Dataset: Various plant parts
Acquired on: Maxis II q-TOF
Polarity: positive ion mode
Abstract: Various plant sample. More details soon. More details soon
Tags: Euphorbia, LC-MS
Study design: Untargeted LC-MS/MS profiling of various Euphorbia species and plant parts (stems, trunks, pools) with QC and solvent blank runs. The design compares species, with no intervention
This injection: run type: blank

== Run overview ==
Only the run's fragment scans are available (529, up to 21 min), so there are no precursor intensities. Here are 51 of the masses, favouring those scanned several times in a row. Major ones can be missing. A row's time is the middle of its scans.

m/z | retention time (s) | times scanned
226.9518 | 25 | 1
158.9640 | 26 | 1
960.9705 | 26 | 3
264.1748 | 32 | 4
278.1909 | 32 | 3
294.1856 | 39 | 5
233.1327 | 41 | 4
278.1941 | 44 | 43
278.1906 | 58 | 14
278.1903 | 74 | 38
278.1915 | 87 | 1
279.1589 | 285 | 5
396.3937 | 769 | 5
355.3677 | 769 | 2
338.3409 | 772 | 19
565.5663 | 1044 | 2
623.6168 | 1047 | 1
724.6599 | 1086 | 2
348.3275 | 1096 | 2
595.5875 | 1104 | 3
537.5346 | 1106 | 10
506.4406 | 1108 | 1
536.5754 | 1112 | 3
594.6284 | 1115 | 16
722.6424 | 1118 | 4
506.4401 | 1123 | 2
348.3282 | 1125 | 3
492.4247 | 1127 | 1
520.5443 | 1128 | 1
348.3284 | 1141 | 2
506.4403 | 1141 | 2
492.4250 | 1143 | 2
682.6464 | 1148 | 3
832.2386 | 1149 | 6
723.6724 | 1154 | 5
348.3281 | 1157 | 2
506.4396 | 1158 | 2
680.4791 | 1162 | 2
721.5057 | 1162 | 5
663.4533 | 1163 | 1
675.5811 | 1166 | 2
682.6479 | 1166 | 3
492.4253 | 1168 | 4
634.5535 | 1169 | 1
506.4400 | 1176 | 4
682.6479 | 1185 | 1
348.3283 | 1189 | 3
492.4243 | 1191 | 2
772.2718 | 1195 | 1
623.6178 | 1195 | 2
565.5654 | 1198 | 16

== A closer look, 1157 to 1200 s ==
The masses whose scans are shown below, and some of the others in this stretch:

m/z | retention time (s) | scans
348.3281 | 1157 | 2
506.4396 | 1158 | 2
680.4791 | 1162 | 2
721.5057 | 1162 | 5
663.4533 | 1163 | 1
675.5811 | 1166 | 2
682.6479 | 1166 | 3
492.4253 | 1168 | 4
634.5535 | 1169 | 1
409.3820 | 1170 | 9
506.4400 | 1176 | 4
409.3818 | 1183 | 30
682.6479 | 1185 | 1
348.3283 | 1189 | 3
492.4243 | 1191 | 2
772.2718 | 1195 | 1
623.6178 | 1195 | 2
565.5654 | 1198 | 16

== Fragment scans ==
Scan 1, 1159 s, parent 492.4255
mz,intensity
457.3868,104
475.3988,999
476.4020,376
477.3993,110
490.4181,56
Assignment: Precursor loses NH3 to 475.3988, H2O + NH3 to 457.3868. Candidate ion formulas, none certain: C27H58NO6+, score 0.86. If C27H58NO6+: assigned product ions: 475.3988 C27H55O6+, 457.3868 C27H53O5+.

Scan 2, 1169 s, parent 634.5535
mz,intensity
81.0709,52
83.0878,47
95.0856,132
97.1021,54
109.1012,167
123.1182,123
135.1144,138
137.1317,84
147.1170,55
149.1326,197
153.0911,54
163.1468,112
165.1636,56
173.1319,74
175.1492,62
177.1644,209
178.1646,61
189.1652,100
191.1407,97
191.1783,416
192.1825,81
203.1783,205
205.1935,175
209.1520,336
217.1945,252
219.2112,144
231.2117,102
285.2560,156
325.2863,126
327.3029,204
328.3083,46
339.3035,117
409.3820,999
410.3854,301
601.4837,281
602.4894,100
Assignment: Small ions: 123.1182 C9H15+, 97.1021 C7H13+, 81.0709 C6H9+. Candidate ion formulas, none certain: C43H72NO2+, score 0.40.

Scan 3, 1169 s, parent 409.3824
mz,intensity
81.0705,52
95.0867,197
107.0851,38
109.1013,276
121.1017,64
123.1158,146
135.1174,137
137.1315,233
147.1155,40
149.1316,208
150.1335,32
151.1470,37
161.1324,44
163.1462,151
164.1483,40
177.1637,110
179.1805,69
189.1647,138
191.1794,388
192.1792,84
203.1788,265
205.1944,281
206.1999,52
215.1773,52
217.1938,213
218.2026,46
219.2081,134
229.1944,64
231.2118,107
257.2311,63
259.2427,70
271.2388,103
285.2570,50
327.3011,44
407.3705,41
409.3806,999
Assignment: Composition C30H49+; not identified further. Estimated probability 1.00.
Annotated peaks:
- m/z 409.3806 C30H49+ precursor
- m/z 327.3011 C24H39+ (loss of C6H10)
- m/z 285.2570 C21H33+ (loss of C9H16)
- m/z 271.2388 C20H31+ (loss of C10H18)
- m/z 259.2427 C19H31+ (loss of C11H18)
- m/z 231.2118 C17H27+ (loss of C13H22)
- m/z 229.1944 C17H25+ (loss of C13H24)
- m/z 219.2081 C16H27+ (loss of C14H22)
- m/z 217.1938 C16H25+ (loss of C14H24)
- m/z 215.1773 C16H23+ (loss of C14H26)
- m/z 205.1944 C15H25+
- m/z 203.1788 C15H23+
- m/z 191.1794 C14H23+
- m/z 189.1647 C14H21+
- m/z 179.1805 C13H23+
- m/z 177.1637 C13H21+
- m/z 163.1462 C12H19+
- m/z 161.1324 C12H17+
- m/z 151.1470 C11H19+
- m/z 149.1316 C11H17+
- m/z 147.1155 C11H15+
- m/z 137.1315 C10H17+
- m/z 135.1174 C10H15+
- m/z 123.1158 C9H15+
- m/z 121.1017 C9H13+
- m/z 109.1013 C8H13+
- m/z 107.0851 C8H11+
- m/z 95.0867 C7H11+
- m/z 81.0705 C6H9+

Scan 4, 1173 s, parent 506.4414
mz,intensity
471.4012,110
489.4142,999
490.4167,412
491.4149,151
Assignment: Precursor loses NH3 to 489.4142, H2O + NH3 to 471.4012. Candidate ion formulas, none certain: C28H60NO6+, score 0.88. Top candidate: [M+NH4]+ of C28H56O6. If C28H60NO6+: peaks explained: 489.4142 C28H57O6+, 471.4012 C28H55O5+.

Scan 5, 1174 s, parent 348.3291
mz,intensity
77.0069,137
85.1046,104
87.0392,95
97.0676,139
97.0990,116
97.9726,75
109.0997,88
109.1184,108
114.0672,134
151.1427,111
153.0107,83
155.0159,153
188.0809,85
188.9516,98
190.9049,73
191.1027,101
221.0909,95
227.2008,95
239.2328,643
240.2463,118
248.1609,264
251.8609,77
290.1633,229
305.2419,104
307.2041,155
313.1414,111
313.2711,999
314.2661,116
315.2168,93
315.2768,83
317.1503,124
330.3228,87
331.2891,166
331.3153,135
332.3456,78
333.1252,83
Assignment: Best ion formula, uncertain: C23H42NO+. The call may need more than this one scan. Some main peaks are unassigned, so the spectrum may be mixed.

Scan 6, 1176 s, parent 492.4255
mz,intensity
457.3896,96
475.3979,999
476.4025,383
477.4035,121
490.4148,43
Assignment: Precursor loses NH3 to 475.3979. Candidate ion formulas, none certain: C27H58NO6+, score 0.87. If C27H58NO6+: peaks explained: 475.3979 C27H55O6+, 457.3896 C27H53O5+.

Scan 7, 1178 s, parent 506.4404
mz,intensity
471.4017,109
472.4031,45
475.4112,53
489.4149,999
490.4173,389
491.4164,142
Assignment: Precursor loses NH3 to 489.4149, H2O + NH3 to 471.4017. Candidate ion formulas, none certain: C28H60NO6+, score 0.76. Top candidate: [M+NH4]+ of C28H56O6. If C28H60NO6+: assigned product ions: 489.4149 C28H57O6+, 471.4017 C28H55O5+.

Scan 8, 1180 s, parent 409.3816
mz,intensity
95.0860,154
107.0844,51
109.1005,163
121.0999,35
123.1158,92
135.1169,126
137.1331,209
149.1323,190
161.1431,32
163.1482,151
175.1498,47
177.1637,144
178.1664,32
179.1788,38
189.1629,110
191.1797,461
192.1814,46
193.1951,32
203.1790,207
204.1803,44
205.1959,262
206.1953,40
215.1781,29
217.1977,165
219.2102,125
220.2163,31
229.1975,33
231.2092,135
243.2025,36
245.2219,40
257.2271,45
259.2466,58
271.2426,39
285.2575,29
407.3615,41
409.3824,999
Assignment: Composition C30H49+; not identified further. Estimated probability 1.00.
Annotated peaks:
- m/z 409.3824 C30H49+ precursor
- m/z 285.2575 C21H33+ (loss of C9H16)
- m/z 271.2426 C20H31+ (loss of C10H18)
- m/z 257.2271 C19H29+ (loss of C11H20)
- m/z 231.2092 C17H27+ (loss of C13H22)
- m/z 219.2102 C16H27+ (loss of C14H22)
- m/z 215.1781 C16H23+ (loss of C14H26)
- m/z 205.1959 C15H25+
- m/z 203.1790 C15H23+
- m/z 193.1951 C14H25+
- m/z 191.1797 C14H23+
- m/z 189.1629 C14H21+
- m/z 179.1788 C13H23+
- m/z 177.1637 C13H21+
- m/z 175.1498 C13H19+
- m/z 163.1482 C12H19+
- m/z 149.1323 C11H17+
- m/z 137.1331 C10H17+
- m/z 135.1169 C10H15+
- m/z 123.1158 C9H15+
- m/z 121.0999 C9H13+
- m/z 109.1005 C8H13+
- m/z 107.0844 C8H11+
- m/z 95.0860 C7H11+

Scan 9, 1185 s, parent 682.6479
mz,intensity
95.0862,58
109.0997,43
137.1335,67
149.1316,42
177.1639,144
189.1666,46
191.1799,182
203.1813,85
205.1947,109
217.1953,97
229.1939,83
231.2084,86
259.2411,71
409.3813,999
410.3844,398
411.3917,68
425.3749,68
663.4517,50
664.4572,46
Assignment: Ion C46H84NO2+, likely [M+NH4]+ of C46H80O2; structure open. A better scan would help confirm this. Estimated probability 0.72.
Annotated peaks:
- m/z 425.3749 C30H49O+
- m/z 409.3813 C30H49+
- m/z 259.2411 C19H31+
- m/z 231.2084 C17H27+
- m/z 229.1939 C17H25+
- m/z 217.1953 C16H25+
- m/z 205.1947 C15H25+
- m/z 203.1813 C15H23+
- m/z 191.1799 C14H23+
- m/z 177.1639 C13H21+
- m/z 149.1316 C11H17+
- m/z 137.1335 C10H17+
- m/z 109.0997 C8H13+
- m/z 95.0862 C7H11+

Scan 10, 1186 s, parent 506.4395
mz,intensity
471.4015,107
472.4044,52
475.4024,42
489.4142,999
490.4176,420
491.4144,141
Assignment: Precursor loses NH3 to 489.4142, H2O + NH3 to 471.4015. Candidate ion formulas, none certain: C28H60NO6+, score 0.84. Top candidate: [M+NH4]+ of C28H56O6. If C28H60NO6+: peaks explained: 489.4142 C28H57O6+, 475.4024 C27H55O6+, 471.4015 C28H55O5+.

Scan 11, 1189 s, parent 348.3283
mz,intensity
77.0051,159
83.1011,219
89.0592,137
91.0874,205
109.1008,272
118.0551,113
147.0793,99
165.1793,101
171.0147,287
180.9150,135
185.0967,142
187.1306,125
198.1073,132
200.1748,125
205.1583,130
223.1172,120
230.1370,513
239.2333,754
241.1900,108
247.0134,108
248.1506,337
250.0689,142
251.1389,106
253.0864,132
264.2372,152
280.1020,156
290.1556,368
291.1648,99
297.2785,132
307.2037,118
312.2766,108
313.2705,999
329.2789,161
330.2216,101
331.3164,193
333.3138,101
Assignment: Small ions: 91.0874 C3H11N2O+, 89.0592 C4H9O2+.

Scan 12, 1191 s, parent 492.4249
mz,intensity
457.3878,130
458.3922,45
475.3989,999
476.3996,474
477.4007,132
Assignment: Precursor loses NH3 to 475.3989, H2O + NH3 to 457.3878.

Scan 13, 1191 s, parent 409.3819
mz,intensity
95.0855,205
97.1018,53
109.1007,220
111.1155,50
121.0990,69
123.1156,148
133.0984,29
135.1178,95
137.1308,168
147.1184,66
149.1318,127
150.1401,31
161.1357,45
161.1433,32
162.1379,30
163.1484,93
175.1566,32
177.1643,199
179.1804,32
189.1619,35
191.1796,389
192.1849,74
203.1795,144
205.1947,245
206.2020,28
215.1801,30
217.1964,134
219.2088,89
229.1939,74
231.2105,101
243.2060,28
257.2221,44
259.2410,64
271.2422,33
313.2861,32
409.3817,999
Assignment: Composition C30H49+; not identified further. Estimated probability 1.00.
Annotated peaks:
- m/z 409.3817 C30H49+ precursor
- m/z 313.2861 C23H37+ (loss of C7H12)
- m/z 271.2422 C20H31+ (loss of C10H18)
- m/z 259.2410 C19H31+ (loss of C11H18)
- m/z 231.2105 C17H27+ (loss of C13H22)
- m/z 229.1939 C17H25+ (loss of C13H24)
- m/z 219.2088 C16H27+ (loss of C14H22)
- m/z 217.1964 C16H25+ (loss of C14H24)
- m/z 215.1801 C16H23+ (loss of C14H26)
- m/z 205.1947 C15H25+
- m/z 203.1795 C15H23+
- m/z 191.1796 C14H23+
- m/z 189.1619 C14H21+
- m/z 179.1804 C13H23+
- m/z 177.1643 C13H21+
- m/z 163.1484 C12H19+
- m/z 149.1318 C11H17+
- m/z 147.1184 C11H15+
- m/z 137.1308 C10H17+
- m/z 135.1178 C10H15+
- m/z 123.1156 C9H15+
- m/z 111.1155 C8H15+
- m/z 109.1007 C8H13+
- m/z 97.1018 C7H13+
- m/z 95.0855 C7H11+

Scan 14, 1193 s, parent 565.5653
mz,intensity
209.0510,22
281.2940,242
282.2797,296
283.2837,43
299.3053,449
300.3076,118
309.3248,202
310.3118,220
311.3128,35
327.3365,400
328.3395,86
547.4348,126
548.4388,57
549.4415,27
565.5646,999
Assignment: [M+H]+ of C36H72N2O2; probably N-[2-(hexadecanoylamino)ethyl]octadecanamide, CCCCCCCCCCCCCCCCCC(=O)NCCNC(=O)CCCCCCCCCCCCCCC or a near isomer. Estimated probability 0.70.
Annotated peaks:
- m/z 565.5646 C36H73N2O2+ precursor
- m/z 327.3365 C20H43N2O+
- m/z 310.3118 C20H40NO+
- m/z 309.3248 C20H41N2+
- m/z 299.3053 C18H39N2O+
- m/z 282.2797 C18H36NO+
- m/z 281.2940 C18H37N2+

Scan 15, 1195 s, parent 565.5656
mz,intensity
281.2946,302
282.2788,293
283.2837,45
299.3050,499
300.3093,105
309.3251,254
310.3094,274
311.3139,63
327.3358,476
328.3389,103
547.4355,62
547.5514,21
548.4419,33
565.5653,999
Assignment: [M+H]+ of C36H72N2O2; probably N-[2-(hexadecanoylamino)ethyl]octadecanamide, CCCCCCCCCCCCCCCCCC(=O)NCCNC(=O)CCCCCCCCCCCCCCC or a near isomer. Estimated probability 0.71.
Annotated peaks:
- m/z 565.5653 C36H73N2O2+ precursor
- m/z 547.5514 C36H71N2O+ (loss of H2O)
- m/z 327.3358 C20H43N2O+
- m/z 310.3094 C20H40NO+
- m/z 309.3251 C20H41N2+
- m/z 299.3050 C18H39N2O+
- m/z 282.2788 C18H36NO+
- m/z 281.2946 C18H37N2+

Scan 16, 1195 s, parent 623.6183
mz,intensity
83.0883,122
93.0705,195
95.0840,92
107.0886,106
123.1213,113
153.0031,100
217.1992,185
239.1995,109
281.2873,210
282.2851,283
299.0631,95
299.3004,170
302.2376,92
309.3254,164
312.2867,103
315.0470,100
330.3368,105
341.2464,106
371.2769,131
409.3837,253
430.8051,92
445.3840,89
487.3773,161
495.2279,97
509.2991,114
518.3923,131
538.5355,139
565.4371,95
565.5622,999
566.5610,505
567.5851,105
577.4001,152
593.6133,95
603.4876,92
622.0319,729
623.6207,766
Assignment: Small ions: 93.0705 C7H9+.

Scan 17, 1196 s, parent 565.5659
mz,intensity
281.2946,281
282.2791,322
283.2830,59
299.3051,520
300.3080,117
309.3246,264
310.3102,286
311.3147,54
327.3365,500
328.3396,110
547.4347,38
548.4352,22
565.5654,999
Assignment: [M+H]+ of C36H72N2O2; probably N-[2-(hexadecanoylamino)ethyl]octadecanamide, CCCCCCCCCCCCCCCCCC(=O)NCCNC(=O)CCCCCCCCCCCCCCC or a near isomer. Estimated probability 0.71.
Annotated peaks:
- m/z 565.5654 C36H73N2O2+ precursor
- m/z 327.3365 C20H43N2O+
- m/z 310.3102 C20H40NO+
- m/z 309.3246 C20H41N2+
- m/z 299.3051 C18H39N2O+
- m/z 282.2791 C18H36NO+
- m/z 281.2946 C18H37N2+

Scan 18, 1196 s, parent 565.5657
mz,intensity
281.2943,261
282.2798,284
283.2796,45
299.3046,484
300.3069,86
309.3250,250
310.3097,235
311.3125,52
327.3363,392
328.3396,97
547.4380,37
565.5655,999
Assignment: [M+H]+ of C36H72N2O2; probably N-[2-(hexadecanoylamino)ethyl]octadecanamide, CCCCCCCCCCCCCCCCCC(=O)NCCNC(=O)CCCCCCCCCCCCCCC or a near isomer. Estimated probability 0.71.
Annotated peaks:
- m/z 565.5655 C36H73N2O2+ precursor
- m/z 327.3363 C20H43N2O+
- m/z 310.3097 C20H40NO+
- m/z 309.3250 C20H41N2+
- m/z 299.3046 C18H39N2O+
- m/z 282.2798 C18H36NO+
- m/z 281.2943 C18H37N2+

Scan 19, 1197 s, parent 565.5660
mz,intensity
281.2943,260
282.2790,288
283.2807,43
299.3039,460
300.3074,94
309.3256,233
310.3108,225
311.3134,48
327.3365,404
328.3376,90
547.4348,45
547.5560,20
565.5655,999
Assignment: [M+H]+ of C36H72N2O2; probably N-[2-(hexadecanoylamino)ethyl]octadecanamide, CCCCCCCCCCCCCCCCCC(=O)NCCNC(=O)CCCCCCCCCCCCCCC or a near isomer. Estimated probability 0.71.
Annotated peaks:
- m/z 565.5655 C36H73N2O2+ precursor
- m/z 547.5560 C36H71N2O+ (loss of H2O)
- m/z 327.3365 C20H43N2O+
- m/z 310.3108 C20H40NO+
- m/z 309.3256 C20H41N2+
- m/z 299.3039 C18H39N2O+
- m/z 282.2790 C18H36NO+
- m/z 281.2943 C18H37N2+

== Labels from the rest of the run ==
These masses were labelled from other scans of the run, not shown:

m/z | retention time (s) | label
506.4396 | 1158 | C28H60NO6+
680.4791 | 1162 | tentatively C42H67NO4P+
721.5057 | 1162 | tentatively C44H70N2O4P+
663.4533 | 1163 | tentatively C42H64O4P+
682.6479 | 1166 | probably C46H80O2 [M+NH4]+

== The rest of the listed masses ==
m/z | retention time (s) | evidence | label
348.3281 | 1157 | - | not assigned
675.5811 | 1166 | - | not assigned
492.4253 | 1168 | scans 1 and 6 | not assigned
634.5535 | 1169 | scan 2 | not assigned
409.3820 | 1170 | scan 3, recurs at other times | C30H49+ (perhaps background, or a peak's tail)
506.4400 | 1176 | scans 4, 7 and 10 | not assigned
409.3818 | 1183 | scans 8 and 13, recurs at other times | C30H49+ (perhaps background, or a peak's tail)
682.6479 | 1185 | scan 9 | probably C46H80O2 [M+NH4]+
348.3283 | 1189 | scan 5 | tentatively C23H42NO+ (the spectrum may be mixed)
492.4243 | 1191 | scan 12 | not assigned
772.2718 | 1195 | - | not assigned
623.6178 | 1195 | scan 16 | not assigned
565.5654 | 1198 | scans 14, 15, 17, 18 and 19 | likely N-[2-(hexadecanoylamino)ethyl]octadecanamide or an isomer, C36H72N2O2 [M+H]+, usually a lab contaminant